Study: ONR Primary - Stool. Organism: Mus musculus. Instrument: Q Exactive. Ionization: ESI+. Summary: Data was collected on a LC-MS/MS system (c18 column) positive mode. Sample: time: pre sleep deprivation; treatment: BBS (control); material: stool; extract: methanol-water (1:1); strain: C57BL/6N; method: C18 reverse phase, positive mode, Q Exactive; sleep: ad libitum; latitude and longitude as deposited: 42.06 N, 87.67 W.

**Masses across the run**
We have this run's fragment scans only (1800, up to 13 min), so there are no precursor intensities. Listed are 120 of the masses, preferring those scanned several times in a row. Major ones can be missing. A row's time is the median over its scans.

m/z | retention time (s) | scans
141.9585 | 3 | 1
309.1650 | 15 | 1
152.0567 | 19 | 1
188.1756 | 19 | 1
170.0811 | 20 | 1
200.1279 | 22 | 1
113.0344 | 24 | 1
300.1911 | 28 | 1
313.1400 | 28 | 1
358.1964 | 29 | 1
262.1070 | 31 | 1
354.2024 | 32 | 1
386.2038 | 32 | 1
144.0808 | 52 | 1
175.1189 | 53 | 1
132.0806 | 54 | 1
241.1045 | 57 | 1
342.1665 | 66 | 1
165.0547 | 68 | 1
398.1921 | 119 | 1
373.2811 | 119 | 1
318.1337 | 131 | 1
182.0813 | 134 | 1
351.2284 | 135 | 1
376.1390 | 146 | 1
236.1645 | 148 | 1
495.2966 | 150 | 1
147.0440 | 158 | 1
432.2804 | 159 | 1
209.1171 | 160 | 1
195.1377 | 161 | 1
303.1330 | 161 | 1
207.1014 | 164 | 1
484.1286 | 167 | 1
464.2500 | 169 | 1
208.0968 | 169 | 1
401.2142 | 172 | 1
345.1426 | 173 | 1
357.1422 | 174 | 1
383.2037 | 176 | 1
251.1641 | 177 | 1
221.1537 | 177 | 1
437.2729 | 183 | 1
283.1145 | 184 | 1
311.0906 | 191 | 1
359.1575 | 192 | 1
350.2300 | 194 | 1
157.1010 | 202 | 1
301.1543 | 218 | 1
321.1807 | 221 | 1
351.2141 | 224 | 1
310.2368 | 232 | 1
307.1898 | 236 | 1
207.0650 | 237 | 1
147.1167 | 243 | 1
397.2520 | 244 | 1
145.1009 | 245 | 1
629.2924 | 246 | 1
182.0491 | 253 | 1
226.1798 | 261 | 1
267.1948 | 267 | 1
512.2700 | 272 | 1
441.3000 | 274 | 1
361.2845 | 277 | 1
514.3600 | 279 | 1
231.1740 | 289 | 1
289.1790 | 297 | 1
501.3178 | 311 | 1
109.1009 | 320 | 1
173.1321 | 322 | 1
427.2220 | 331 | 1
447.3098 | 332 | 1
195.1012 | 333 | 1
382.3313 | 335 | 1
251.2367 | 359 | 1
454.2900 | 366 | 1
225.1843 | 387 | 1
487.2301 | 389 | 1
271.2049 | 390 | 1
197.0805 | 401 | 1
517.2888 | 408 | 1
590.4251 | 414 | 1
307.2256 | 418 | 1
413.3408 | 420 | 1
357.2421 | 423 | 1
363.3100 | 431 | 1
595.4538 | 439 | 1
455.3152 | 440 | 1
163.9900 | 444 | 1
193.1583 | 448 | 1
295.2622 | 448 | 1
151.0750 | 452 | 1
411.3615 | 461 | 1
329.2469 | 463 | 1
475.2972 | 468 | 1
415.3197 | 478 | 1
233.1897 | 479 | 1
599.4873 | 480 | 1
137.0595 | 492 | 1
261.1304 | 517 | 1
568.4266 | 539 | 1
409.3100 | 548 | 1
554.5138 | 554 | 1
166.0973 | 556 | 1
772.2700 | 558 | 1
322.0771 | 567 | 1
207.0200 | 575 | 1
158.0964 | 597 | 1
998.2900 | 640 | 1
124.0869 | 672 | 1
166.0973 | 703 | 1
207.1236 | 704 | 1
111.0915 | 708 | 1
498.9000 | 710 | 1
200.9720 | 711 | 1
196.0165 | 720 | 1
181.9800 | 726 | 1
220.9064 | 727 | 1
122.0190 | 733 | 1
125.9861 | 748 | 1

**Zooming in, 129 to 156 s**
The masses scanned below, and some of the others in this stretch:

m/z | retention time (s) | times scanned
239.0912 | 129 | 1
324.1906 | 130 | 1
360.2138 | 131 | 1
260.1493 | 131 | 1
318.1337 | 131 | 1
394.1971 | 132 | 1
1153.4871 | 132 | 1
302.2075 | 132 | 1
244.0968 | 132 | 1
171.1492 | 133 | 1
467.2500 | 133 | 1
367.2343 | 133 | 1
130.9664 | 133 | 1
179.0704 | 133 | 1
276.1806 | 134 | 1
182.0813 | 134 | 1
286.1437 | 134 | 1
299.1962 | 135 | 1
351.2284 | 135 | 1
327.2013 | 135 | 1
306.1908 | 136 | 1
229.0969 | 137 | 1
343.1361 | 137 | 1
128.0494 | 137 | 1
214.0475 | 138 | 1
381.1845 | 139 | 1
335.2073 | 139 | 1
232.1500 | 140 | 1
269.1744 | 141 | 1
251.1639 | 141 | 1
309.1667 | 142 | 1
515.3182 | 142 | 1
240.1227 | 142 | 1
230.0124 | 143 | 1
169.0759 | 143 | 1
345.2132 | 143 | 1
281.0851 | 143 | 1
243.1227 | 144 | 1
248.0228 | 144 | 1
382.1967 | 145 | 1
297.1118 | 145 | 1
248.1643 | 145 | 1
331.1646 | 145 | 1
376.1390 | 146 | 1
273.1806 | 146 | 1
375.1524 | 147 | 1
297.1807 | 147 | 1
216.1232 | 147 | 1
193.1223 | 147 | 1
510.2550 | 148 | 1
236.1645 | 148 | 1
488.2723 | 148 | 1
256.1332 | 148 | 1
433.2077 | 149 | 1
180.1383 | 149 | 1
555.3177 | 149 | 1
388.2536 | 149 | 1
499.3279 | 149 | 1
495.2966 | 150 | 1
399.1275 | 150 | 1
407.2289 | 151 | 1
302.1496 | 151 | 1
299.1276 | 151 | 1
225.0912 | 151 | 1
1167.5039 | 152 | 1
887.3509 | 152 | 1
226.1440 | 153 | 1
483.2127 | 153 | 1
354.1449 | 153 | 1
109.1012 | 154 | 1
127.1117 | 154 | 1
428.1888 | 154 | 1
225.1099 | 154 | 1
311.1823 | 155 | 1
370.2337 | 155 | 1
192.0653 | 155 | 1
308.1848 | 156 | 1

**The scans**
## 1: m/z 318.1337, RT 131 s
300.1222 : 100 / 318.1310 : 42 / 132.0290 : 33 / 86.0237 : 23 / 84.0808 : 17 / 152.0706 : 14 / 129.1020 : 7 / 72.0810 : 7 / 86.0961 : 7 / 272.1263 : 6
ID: Tentative composition C17H20NO5+. A better scan would help confirm this. Confidence 0.70.
Fragment ions:
- m/z 72.0810 C4H10N+
- m/z 84.0808 C5H10N+
- m/z 86.0237 C3H4NO2+
- m/z 86.0961 C5H12N+
- m/z 132.0290 C4H6NO4+
- m/z 152.0706 C8H10NO2+
- m/z 300.1222 C17H18NO4+
- m/z 318.1310 precursor

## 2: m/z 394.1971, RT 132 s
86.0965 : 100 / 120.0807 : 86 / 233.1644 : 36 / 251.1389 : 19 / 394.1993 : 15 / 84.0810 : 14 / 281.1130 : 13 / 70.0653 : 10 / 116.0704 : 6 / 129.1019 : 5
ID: [M+H]+ of C19H27N3O6; a weak lead is Ile-Phe-Asp, CCC(C)C(N)C(=O)NC(Cc1ccccc1)C(=O)NC(CC(=O)O)C(=O)O or something close to it. Confidence 0.51.
Fragment ions:
- m/z 70.0653 C4H8N+
- m/z 84.0810 C5H10N+
- m/z 86.0965 C5H12N+
- m/z 116.0704 C5H10NO2+
- m/z 120.0807 C8H10N+
- m/z 129.1019 C6H13N2O+
- m/z 233.1644 C14H21N2O+
- m/z 251.1389 C13H19N2O3+
- m/z 281.1130 C13H17N2O5+
- m/z 394.1993 precursor

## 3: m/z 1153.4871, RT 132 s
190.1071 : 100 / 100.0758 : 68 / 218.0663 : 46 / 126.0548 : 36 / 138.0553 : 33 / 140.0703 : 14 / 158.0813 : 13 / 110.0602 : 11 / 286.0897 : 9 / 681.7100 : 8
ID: Low-mass fragments fit 158.0813 C7H12NO3+, 138.0553 C7H8NO2+, 126.0548 C6H8NO2+, 110.0602 C6H8NO+, 100.0758 C5H10NO+. No formula scored well. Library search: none.

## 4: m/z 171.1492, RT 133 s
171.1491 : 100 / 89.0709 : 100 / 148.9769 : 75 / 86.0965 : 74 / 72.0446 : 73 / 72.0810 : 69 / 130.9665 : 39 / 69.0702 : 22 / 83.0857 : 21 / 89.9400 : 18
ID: Tentatively 3-Cyclohexyl-1,1-dimethylurea, CN(C)C(=O)NC1CCCCC1 (C9H18N2O, [M+H]+). Confidence 0.55.
Fragment ions:
- m/z 69.0702 C5H9+
- m/z 72.0446 C3H6NO+
- m/z 72.0810 C4H10N+
- m/z 83.0857 C6H11+
- m/z 86.0965 C5H12N+
- m/z 89.0709 C3H9N2O+
- m/z 171.1491 precursor
Chance of each structure for C9H18N2O [M+H]+:
- 0.55 3-Cyclohexyl-1,1-dimethylurea, CN(C)C(=O)NC1CCCCC1
- 0.45 other

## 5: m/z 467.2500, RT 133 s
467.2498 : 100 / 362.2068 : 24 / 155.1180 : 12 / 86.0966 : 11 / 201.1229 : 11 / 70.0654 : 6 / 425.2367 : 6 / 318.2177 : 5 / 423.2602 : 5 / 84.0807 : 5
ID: Tentative composition C22H35N4O7+. A better scan would help confirm this. Confidence 0.74.
Fragment ions:
- m/z 70.0654 C4H8N+
- m/z 84.0807 C5H10N+
- m/z 86.0966 C5H12N+
- m/z 155.1180 C8H15N2O+
- m/z 201.1229 C9H17N2O3+
- m/z 318.2177 C18H28N3O2+
- m/z 362.2068 C19H28N3O4+
- m/z 423.2602 C21H35N4O5+
- m/z 467.2498 precursor

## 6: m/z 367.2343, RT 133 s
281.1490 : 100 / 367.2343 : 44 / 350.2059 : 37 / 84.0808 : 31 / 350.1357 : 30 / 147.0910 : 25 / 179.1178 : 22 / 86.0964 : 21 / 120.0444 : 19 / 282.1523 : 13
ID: Tentative composition C18H31N4O4+. A better scan would help confirm this. Confidence 0.77.
Fragment ions:
- m/z 84.0808 C5H10N+
- m/z 86.0964 C5H12N+
- m/z 120.0444 C7H6NO+
- m/z 147.0910 C9H11N2+
- m/z 179.1178 C10H15N2O+
- m/z 281.1490 C14H21N2O4+
- m/z 350.2059 C18H28N3O4+
- m/z 367.2343 precursor

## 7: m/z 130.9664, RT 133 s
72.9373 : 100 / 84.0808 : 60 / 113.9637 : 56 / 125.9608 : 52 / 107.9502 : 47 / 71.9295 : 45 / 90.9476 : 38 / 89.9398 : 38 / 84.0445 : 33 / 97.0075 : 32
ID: Likely inorganic or metal-containing ion. Confidence 0.80.

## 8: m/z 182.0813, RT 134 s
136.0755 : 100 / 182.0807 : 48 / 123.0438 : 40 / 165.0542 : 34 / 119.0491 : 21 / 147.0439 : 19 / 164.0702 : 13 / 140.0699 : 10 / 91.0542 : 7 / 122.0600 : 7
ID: Putatively Tyrosine (C9H11NO3, [M+H]+): OC(=O)C(N)Cc1ccc(O)cc1. Belongs to Carboxylic acids and derivatives.
Fragment ions:
- m/z 91.0542 C7H7+
- m/z 119.0491 C8H7O+
- m/z 123.0438 C7H7O2+
- m/z 136.0755 C8H10NO+
- m/z 147.0439 C9H7O2+
- m/z 165.0542 C9H9O3+
- m/z 182.0807 precursor

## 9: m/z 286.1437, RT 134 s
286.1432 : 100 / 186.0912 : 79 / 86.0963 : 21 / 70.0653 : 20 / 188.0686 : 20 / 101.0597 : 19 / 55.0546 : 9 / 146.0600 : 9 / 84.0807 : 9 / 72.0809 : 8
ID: Ion formula C17H20NO3+; adduct and structure open. Confidence 1.00.
Fragment ions:
- m/z 55.0546 C4H7+
- m/z 70.0653 C4H8N+
- m/z 72.0809 C4H10N+
- m/z 84.0807 C5H10N+
- m/z 86.0963 C5H12N+
- m/z 101.0597 C5H9O2+
- m/z 146.0600 C9H8NO+
- m/z 186.0912 C12H12NO+
- m/z 286.1432 precursor

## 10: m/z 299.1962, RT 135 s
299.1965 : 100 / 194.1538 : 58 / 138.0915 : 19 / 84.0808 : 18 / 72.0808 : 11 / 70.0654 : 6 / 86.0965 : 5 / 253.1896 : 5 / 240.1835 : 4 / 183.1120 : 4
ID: Tentative composition C15H27N2O4+. Confidence 0.89.
Fragment ions:
- m/z 70.0654 C4H8N+
- m/z 72.0808 C4H10N+
- m/z 84.0808 C5H10N+
- m/z 86.0965 C5H12N+
- m/z 138.0915 C8H12NO+
- m/z 183.1120 C9H15N2O2+
- m/z 194.1538 C12H20NO+
- m/z 253.1896 C14H25N2O2+
- m/z 299.1965 precursor

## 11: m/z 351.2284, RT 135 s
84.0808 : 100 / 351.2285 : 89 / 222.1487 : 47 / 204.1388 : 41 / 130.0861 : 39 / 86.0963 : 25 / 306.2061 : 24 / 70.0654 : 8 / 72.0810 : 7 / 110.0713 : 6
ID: Mass differences fit CH3NO to 306.2061. Low-mass fragments fit 130.0861 C6H12NO2+, 110.0713 C5H8N3+, 86.0963 C5H12N+, 84.0808 C5H10N+, 72.0810 C4H10N+, 70.0654 C4H8N+. Ranked ion formulas (unconfirmed): C19H31N2O4+, score 0.27. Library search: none.

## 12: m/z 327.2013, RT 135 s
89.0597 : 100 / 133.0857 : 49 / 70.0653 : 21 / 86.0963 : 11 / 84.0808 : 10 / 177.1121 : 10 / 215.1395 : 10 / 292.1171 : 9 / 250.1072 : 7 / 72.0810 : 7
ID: Low-mass fragments fit 133.0857 C6H13O3+, 89.0597 C4H9O2+, 86.0963 C5H12N+, 84.0808 C5H10N+, 72.0810 C4H10N+, 70.0653 C4H8N+. Ranked ion formulas (unconfirmed): C15H27N4O4+, score 0.13. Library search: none.

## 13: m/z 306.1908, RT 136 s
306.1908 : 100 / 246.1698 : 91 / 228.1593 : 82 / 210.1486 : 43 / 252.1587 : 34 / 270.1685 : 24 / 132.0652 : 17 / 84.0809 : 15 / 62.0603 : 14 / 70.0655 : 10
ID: Ion C14H28NO6+, likely [M+H]+ of C14H27NO6; structure open. Confidence 0.99.
Fragment ions:
- m/z 62.0603 C2H8NO+
- m/z 70.0655 C4H8N+
- m/z 84.0809 C5H10N+
- m/z 132.0652 C5H10NO3+
- m/z 210.1486 C12H20NO2+
- m/z 228.1593 C12H22NO3+
- m/z 246.1698 C12H24NO4+
- m/z 252.1587 C14H22NO3+
- m/z 270.1685 C14H24NO4+
- m/z 306.1908 precursor

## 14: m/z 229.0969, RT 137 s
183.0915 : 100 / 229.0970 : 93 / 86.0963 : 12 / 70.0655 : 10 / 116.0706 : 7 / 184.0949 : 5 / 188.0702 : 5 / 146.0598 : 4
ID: Tentative composition C13H13N2O2+. Confidence 0.76.
Fragment ions:
- m/z 70.0655 C4H8N+
- m/z 183.0915 C12H11N2+
- m/z 188.0702 C11H10NO2+
- m/z 229.0970 precursor
Chance of each structure for C13H12N2O2 [M+H]+:
- 0.32 CC1=NC(C(=O)O)Cc2c1[nH]c1ccccc21
- 0.68 other

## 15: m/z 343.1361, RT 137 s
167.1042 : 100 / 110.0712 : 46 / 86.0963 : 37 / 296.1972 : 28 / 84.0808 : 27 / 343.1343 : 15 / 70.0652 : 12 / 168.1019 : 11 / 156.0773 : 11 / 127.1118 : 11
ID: Mass differences fit C6H8O6 to 167.1042. Low-mass fragments fit 127.1118 C8H15O+, 110.0712 C5H8N3+, 86.0963 C5H12N+, 84.0808 C5H10N+, 70.0652 C4H8N+. No formula scored well. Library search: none.

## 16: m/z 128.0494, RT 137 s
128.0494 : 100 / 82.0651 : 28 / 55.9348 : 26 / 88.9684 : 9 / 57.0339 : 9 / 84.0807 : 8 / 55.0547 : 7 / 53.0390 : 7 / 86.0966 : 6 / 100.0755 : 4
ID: Ion formula C9H6N+; adduct and structure open. This ion alone may not settle the call.

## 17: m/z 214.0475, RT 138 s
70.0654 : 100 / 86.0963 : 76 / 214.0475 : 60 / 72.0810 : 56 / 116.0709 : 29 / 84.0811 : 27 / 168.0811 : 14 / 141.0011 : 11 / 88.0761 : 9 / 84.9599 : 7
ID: Tentative composition C10H9NNaO3+. The call may need more than this one scan. Much of the strong signal is not assigned to this ion.

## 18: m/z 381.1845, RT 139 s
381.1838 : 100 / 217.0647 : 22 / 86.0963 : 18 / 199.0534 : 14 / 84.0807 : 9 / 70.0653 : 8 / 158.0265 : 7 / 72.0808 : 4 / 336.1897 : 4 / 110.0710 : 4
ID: Low-mass fragments fit 110.0710 C5H8N3+, 86.0963 C5H12N+, 84.0807 C5H10N+, 72.0808 C4H10N+, 70.0653 C4H8N+. Ranked ion formulas (unconfirmed): C19H29N2O4S+, score 0.10. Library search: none.

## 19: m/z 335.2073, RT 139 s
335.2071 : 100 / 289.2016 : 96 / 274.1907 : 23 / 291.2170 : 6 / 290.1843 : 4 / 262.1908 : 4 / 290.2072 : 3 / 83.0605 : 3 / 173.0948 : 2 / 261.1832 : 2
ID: Mass differences fit CH2O2 to 289.2016. Ranked ion formulas (unconfirmed): C17H27N4O3+, score 0.82; C16H31O7+, score 0.16. The first would be C17H26N4O3 as [M+H]+. If C17H27N4O3+: peaks explained: 291.2170 C16H27N4O+, 289.2016 C16H25N4O+, 274.1907 C16H24N3O+. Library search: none.

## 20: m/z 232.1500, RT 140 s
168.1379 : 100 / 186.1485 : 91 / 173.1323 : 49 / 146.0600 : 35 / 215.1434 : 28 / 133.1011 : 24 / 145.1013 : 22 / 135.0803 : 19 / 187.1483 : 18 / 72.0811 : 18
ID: Low-mass fragments fit 72.0811 C4H10N+. No formula scored well. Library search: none.

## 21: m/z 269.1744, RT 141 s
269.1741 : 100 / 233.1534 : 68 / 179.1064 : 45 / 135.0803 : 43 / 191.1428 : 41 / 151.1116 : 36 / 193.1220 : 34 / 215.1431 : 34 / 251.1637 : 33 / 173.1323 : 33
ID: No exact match. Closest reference: Dihydroartemisinin, CC1CCC2C(C)C(O)OC3OC4(C)CCC1C32OO4 ([M+H-H2O]+ 267.1591), shifted by +2.0157 (+H2). That gives C15H25O4+. The formula is firmer than the structure.
Fragment ions:
- m/z 135.0803 C9H11O+
- m/z 151.1116 C10H15O+
- m/z 173.1323 C13H17+
- m/z 191.1428 C13H19O+
- m/z 193.1220 C12H17O2+
- m/z 215.1431 C15H19O+
- m/z 233.1534 C15H21O2+
- m/z 251.1637 C15H23O3+
- m/z 269.1741 precursor

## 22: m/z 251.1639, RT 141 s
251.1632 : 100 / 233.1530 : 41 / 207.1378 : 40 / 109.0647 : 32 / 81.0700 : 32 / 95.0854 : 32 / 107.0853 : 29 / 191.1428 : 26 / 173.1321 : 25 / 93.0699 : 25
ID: Mass differences fit H2O to 233.1530, C2H4O2 to 191.1428. Low-mass fragments fit 173.1321 C13H17+, 109.0647 C7H9O+, 107.0853 C8H11+, 95.0854 C7H11+, 93.0699 C7H9+, 81.0700 C6H9+. No formula scored well. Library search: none.

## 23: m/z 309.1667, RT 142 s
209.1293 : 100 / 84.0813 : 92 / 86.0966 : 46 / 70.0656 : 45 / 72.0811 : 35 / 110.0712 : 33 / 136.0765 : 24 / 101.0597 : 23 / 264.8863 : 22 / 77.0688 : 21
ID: Low-mass fragments fit 110.0712 C5H8N3+, 101.0597 C5H9O2+, 86.0966 C5H12N+, 84.0813 C5H10N+, 72.0811 C4H10N+, 70.0656 C4H8N+. Ranked ion formulas (unconfirmed): C13H21N6O3+, score 0.08. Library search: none.

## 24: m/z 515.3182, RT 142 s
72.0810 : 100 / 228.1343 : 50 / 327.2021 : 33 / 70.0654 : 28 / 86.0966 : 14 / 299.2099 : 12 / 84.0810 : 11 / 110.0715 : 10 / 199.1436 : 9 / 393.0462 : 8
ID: Ion C23H43N6O7+, likely [M+H]+ of C23H42N6O7; structure open. Confidence 0.79. Class: Carboxylic acids and derivatives.
Fragment ions:
- m/z 70.0654 C4H8N+
- m/z 72.0810 C4H10N+
- m/z 84.0810 C5H10N+
- m/z 86.0966 C5H12N+
- m/z 110.0715 C5H8N3+
- m/z 199.1436 C10H19N2O2+
- m/z 228.1343 C10H18N3O3+
- m/z 327.2021 C15H27N4O4+
Chance of each structure for C23H42N6O7 [M+H]+:
- 0.13 CC(NC(=O)C(NC(=O)C(C)NC(=O)CNC(=O)C(NC(=O)C(N)C(C)C)C(C)C)C(C)C)C(=O)O (in silico)
- 0.87 other

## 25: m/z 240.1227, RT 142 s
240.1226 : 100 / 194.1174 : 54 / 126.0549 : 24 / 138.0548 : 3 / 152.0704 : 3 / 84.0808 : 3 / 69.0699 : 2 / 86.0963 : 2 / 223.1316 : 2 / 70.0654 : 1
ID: Ion C12H18NO4+, likely [M+H]+ of C12H17NO4; structure open. Confidence 0.98. Class: Carboxylic acids and derivatives.
Fragment ions:
- m/z 84.0808 C5H10N+
- m/z 126.0549 C6H8NO2+
- m/z 138.0548 C7H8NO2+
- m/z 152.0704 C8H10NO2+
- m/z 194.1174 C11H16NO2+
- m/z 240.1226 precursor

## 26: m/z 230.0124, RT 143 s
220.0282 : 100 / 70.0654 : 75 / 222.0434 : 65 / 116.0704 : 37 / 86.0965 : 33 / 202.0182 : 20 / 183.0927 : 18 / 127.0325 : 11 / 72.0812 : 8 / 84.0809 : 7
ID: Mass differences fit CO to 202.0182. No formula scored well. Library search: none.

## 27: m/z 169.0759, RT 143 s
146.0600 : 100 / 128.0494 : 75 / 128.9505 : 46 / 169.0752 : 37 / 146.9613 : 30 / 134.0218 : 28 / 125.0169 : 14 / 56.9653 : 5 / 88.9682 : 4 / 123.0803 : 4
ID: Reads as calcium adduct ion (CaC5H13N4+). Confidence 0.74.

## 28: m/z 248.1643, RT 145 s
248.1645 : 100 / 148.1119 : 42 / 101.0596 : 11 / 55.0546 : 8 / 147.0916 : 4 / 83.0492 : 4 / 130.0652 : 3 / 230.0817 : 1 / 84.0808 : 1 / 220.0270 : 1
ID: Ion formula C15H22NO2+; adduct and structure open. Confidence 1.00.
Fragment ions:
- m/z 55.0546 C4H7+
- m/z 83.0492 C5H7O+
- m/z 101.0596 C5H9O2+
- m/z 130.0652 C9H8N+
- m/z 148.1119 C10H14N+
- m/z 248.1645 precursor

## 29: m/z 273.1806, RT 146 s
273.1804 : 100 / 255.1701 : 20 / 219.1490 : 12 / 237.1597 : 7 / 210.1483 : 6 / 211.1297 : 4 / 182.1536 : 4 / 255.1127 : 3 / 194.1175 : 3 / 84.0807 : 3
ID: Ion C13H25N2O4+, likely [M+H]+ of C13H24N2O4; structure open. Confidence 0.87.
Fragment ions:
- m/z 84.0807 C5H10N+
- m/z 182.1536 C11H20NO+
- m/z 194.1175 C11H16NO2+
- m/z 210.1483 C12H20NO2+
- m/z 219.1490 C13H19N2O+
- m/z 237.1597 C13H21N2O2+
- m/z 255.1701 C13H23N2O3+
- m/z 273.1804 precursor

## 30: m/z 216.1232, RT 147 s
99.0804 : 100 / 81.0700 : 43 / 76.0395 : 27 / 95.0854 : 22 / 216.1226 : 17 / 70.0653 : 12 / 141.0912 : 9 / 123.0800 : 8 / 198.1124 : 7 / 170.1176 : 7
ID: Ion C10H18NO4+, likely [M+H]+ of C10H17NO4; structure open. Confidence 0.95.
Fragment ions:
- m/z 70.0653 C4H8N+
- m/z 76.0395 C2H6NO2+
- m/z 81.0700 C6H9+
- m/z 95.0854 C7H11+
- m/z 99.0804 C6H11O+
- m/z 123.0800 C8H11O+
- m/z 141.0912 C8H13O2+
- m/z 170.1176 C9H16NO2+
- m/z 198.1124 C10H16NO3+
- m/z 216.1226 precursor
Chance of each structure for C10H17NO4 [M+H]+:
- 0.15 CC1CCCC(CC(=O)NCC(=O)O)O1 (in silico)
- 0.85 other

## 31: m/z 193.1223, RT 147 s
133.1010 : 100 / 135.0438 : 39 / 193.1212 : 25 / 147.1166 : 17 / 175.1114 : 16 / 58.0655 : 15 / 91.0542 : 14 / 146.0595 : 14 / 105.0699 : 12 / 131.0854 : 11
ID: Ion formula C12H17O2+; adduct and structure open. Confidence 1.00.
Fragment ions:
- m/z 91.0542 C7H7+
- m/z 105.0699 C8H9+
- m/z 131.0854 C10H11+
- m/z 133.1010 C10H13+
- m/z 135.0438 C8H7O2+
- m/z 147.1166 C11H15+
- m/z 175.1114 C12H15O+
- m/z 193.1212 precursor

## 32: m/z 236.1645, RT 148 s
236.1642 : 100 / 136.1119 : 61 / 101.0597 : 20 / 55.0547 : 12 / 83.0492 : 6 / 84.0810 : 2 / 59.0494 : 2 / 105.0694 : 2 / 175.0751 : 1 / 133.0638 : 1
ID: Ion formula C14H22NO2+; adduct and structure open. Confidence 1.00.
Fragment ions:
- m/z 55.0547 C4H7+
- m/z 83.0492 C5H7O+
- m/z 101.0597 C5H9O2+
- m/z 136.1119 C9H14N+
- m/z 236.1642 precursor

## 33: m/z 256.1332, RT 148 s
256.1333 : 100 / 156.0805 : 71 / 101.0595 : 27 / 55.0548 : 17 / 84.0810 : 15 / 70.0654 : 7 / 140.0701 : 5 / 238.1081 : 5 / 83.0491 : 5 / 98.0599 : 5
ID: Ion C16H18NO2+, likely [M]+ of C16H18NO2; structure open. Confidence 0.92. Class: Pyridines and derivatives.
Fragment ions:
- m/z 55.0548 C4H7+
- m/z 70.0654 C4H8N+
- m/z 83.0491 C5H7O+
- m/z 84.0810 C5H10N+
- m/z 98.0599 C5H8NO+
- m/z 101.0595 C5H9O2+
- m/z 140.0701 C7H10NO2+
- m/z 156.0805 C11H10N+
- m/z 256.1333 precursor
Chance of each structure for C16H18NO2 [M]+:
- 0.18 O=C(O)CCCC[n+]1ccc(-c2ccccc2)cc1 (in silico)
- 0.03 O=C(O)CCCC[n+]1cccc(-c2ccccc2)c1 (in silico)
- 0.79 other

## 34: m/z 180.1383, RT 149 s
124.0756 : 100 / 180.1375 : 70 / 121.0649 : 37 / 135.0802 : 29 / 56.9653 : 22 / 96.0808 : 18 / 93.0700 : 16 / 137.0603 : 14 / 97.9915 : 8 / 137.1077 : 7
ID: Ion formula C11H18NO+; adduct and structure open. Confidence 0.96.
Fragment ions:
- m/z 93.0700 C7H9+
- m/z 96.0808 C6H10N+
- m/z 121.0649 C8H9O+
- m/z 124.0756 C7H10NO+
- m/z 135.0802 C9H11O+
- m/z 180.1375 precursor

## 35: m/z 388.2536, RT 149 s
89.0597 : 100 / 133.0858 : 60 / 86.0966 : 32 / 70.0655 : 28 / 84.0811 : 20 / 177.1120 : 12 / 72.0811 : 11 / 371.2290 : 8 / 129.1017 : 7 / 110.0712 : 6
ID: Ion formula C16H38NO9+; adduct and structure open. Confidence 0.99. Class: Organooxygen compounds.
Fragment ions:
- m/z 89.0597 C4H9O2+
- m/z 133.0858 C6H13O3+
- m/z 177.1120 C8H17O4+
- m/z 371.2290 C16H35O9+

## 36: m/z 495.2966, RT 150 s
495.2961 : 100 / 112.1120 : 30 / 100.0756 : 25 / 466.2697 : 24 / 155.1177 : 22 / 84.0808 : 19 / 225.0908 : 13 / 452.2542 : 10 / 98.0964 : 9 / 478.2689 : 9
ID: Ion C28H39N4O4+, likely [M+H]+ of C28H38N4O4; structure open. Confidence 0.99. Class: Macrolactams.
Fragment ions:
- m/z 84.0808 C5H10N+
- m/z 98.0964 C6H12N+
- m/z 100.0756 C5H10NO+
- m/z 112.1120 C7H14N+
- m/z 155.1177 C8H15N2O+
- m/z 225.0908 C15H13O2+
- m/z 452.2542 C26H34N3O4+
- m/z 466.2697 C27H36N3O4+
- m/z 478.2689 C28H36N3O4+
- m/z 495.2961 precursor
Chance of each structure for C28H38N4O4 [M+H]+:
- 0.18 O=C1CC2NCCCNCCCCN(CCCN1)C(=O)CCc1ccc(O)c(c1)Oc1ccc2cc1 (in silico)
- 0.82 other

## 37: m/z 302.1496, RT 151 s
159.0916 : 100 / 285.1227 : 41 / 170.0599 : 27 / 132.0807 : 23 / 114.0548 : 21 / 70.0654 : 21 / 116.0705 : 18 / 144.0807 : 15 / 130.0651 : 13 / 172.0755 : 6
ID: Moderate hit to trp-pro, NC(Cc1c[nH]c2ccccc12)C(=O)N1CCCC1C(=O)O; C16H19N3O3 as [M+H]+. The formula is firmer than the structure.
Fragment ions:
- m/z 132.0807 C9H10N+
- m/z 144.0807 C10H10N+
- m/z 159.0916 C10H11N2+
- m/z 170.0599 C11H8NO+
- m/z 285.1227 C16H17N2O3+

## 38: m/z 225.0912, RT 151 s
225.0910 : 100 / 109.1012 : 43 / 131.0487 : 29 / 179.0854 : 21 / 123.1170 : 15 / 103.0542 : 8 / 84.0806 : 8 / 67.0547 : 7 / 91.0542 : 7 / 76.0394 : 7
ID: Precursor ion composition C15H13O2+; no structure assigned.
Fragment ions:
- m/z 67.0547 C5H7+
- m/z 91.0542 C7H7+
- m/z 103.0542 C8H7+
- m/z 131.0487 C9H7O+
- m/z 179.0854 C14H11+
- m/z 225.0910 precursor

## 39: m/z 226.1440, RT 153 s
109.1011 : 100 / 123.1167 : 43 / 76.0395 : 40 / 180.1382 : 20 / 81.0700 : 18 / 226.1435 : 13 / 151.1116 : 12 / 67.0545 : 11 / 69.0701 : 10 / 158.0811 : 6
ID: Ion formula C12H20NO3+; adduct and structure open. Confidence 1.00. Class: Carboxylic acids and derivatives.
Fragment ions:
- m/z 67.0545 C5H7+
- m/z 69.0701 C5H9+
- m/z 76.0395 C2H6NO2+
- m/z 81.0700 C6H9+
- m/z 109.1011 C8H13+
- m/z 123.1167 C9H15+
- m/z 151.1116 C10H15O+
- m/z 158.0811 C7H12NO3+
- m/z 180.1382 C11H18NO+
- m/z 226.1435 precursor

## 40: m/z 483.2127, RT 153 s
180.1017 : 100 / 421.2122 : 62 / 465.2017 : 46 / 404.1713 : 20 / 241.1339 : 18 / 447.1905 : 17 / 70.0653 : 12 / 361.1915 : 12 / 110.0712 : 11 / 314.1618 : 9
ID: Ion C26H31N2O7+, likely [M+H]+ of C26H30N2O7; structure open. Confidence 0.91.
Fragment ions:
- m/z 70.0653 C4H8N+
- m/z 180.1017 C10H14NO2+
- m/z 241.1339 C15H17N2O+
- m/z 361.1915 C23H25N2O2+
- m/z 404.1713 C21H26NO7+
- m/z 421.2122 C25H29N2O4+
- m/z 447.1905 C26H27N2O5+
- m/z 465.2017 C26H29N2O6+

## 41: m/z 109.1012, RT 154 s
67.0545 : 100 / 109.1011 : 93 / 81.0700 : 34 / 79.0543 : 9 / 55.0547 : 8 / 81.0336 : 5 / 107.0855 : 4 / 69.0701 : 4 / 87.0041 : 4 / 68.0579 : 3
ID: Ion formula C8H13+; adduct and structure open. Confidence 1.00.
Fragment ions:
- m/z 55.0547 C4H7+
- m/z 67.0545 C5H7+
- m/z 79.0543 C6H7+
- m/z 81.0700 C6H9+
- m/z 109.1011 precursor

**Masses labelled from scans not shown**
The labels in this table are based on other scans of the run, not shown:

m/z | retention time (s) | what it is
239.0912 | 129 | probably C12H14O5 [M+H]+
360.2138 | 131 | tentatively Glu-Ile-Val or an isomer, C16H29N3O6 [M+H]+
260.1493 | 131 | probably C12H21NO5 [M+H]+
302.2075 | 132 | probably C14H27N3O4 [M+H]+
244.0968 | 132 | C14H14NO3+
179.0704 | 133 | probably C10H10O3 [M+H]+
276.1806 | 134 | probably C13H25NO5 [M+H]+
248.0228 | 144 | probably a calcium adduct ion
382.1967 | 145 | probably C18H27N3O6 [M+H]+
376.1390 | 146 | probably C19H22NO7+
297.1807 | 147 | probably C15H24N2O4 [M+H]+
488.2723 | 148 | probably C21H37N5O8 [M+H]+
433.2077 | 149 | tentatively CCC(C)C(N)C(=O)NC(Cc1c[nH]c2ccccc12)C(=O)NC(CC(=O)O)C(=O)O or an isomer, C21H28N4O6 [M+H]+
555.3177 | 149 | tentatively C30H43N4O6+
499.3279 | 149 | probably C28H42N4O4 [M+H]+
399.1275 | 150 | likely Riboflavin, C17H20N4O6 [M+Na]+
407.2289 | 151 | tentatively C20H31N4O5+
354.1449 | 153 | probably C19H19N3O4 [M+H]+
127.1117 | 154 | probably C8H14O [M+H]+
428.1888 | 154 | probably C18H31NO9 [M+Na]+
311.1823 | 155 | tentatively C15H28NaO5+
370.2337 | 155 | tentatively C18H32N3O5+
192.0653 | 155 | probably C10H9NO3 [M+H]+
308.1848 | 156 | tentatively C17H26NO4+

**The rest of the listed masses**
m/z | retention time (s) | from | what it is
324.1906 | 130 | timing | probably [M+Na]+ of the molecule that gives 302.2075 (C14H27N3O4)
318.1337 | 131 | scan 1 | tentatively C17H20NO5+
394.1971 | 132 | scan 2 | tentatively Ile-Phe-Asp or an isomer, C19H27N3O6 [M+H]+
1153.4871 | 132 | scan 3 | unassigned
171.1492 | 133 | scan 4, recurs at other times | tentatively 3-Cyclohexyl-1,1-dimethylurea, C9H18N2O [M+H]+ (perhaps background, or a peak's tail)
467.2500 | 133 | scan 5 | tentatively C22H35N4O7+
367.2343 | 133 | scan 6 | tentatively C18H31N4O4+
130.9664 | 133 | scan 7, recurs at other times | probably an inorganic or metal-containing ion (perhaps background, or a peak's tail)
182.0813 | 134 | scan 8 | putatively Tyrosine, C9H11NO3 [M+H]+
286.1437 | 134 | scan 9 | C17H20NO3+
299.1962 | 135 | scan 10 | tentatively C15H27N2O4+
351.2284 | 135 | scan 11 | unassigned
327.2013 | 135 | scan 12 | unassigned
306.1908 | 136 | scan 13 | probably C14H27NO6 [M+H]+
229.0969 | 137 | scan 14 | tentatively C13H13N2O2+
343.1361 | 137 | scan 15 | unassigned
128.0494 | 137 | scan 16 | probably C9H6N+
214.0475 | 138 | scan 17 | tentatively C10H9NNaO3+ (the spectrum may be mixed)
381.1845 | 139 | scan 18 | unassigned
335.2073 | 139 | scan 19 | unassigned
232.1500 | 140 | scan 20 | unassigned
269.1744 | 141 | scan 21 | C15H25O4+
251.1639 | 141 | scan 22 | unassigned
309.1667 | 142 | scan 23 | unassigned
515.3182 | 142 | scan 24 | probably C23H42N6O7 [M+H]+
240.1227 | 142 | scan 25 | probably C12H17NO4 [M+H]+
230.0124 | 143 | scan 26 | unassigned
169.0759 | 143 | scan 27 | probably a calcium adduct ion
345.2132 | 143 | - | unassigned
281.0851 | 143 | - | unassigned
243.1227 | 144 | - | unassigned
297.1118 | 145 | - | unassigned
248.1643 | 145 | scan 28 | C15H22NO2+
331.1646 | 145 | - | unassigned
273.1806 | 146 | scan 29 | probably C13H24N2O4 [M+H]+
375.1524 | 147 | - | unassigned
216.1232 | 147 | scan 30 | probably C10H17NO4 [M+H]+
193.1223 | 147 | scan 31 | C12H17O2+
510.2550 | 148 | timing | probably [M+Na]+ of the molecule that gives 488.2723 (C21H37N5O8)
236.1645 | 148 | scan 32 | C14H22NO2+
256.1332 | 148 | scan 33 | probably C16H18NO2 [M]+
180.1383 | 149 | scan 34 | C11H18NO+
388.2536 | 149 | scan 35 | C16H38NO9+
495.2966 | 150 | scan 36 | probably C28H38N4O4 [M+H]+
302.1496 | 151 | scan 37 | tentatively trp-pro or an isomer, C16H19N3O3 [M+H]+
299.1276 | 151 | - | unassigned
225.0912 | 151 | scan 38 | C15H13O2+
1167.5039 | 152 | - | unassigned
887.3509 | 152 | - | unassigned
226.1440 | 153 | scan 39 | C12H20NO3+
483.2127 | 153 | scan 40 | probably C26H30N2O7 [M+H]+
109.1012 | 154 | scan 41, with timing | probably [M+H-H2O]+ of the molecule that gives 127.1117 (C8H14O)
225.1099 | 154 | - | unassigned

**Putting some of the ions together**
- At 132 s, 2 masses probably come from one molecule, C14H27N3O4: 302.2075 [M+H]+ and 324.1906 [M+Na]+.
- At 148 s, 2 masses probably come from one molecule, C21H37N5O8: 488.2723 [M+H]+ and 510.2550 [M+Na]+.
- At 154 s, 2 masses probably come from one molecule, C8H14O: 127.1117 [M+H]+ and 109.1012 [M+H-H2O]+.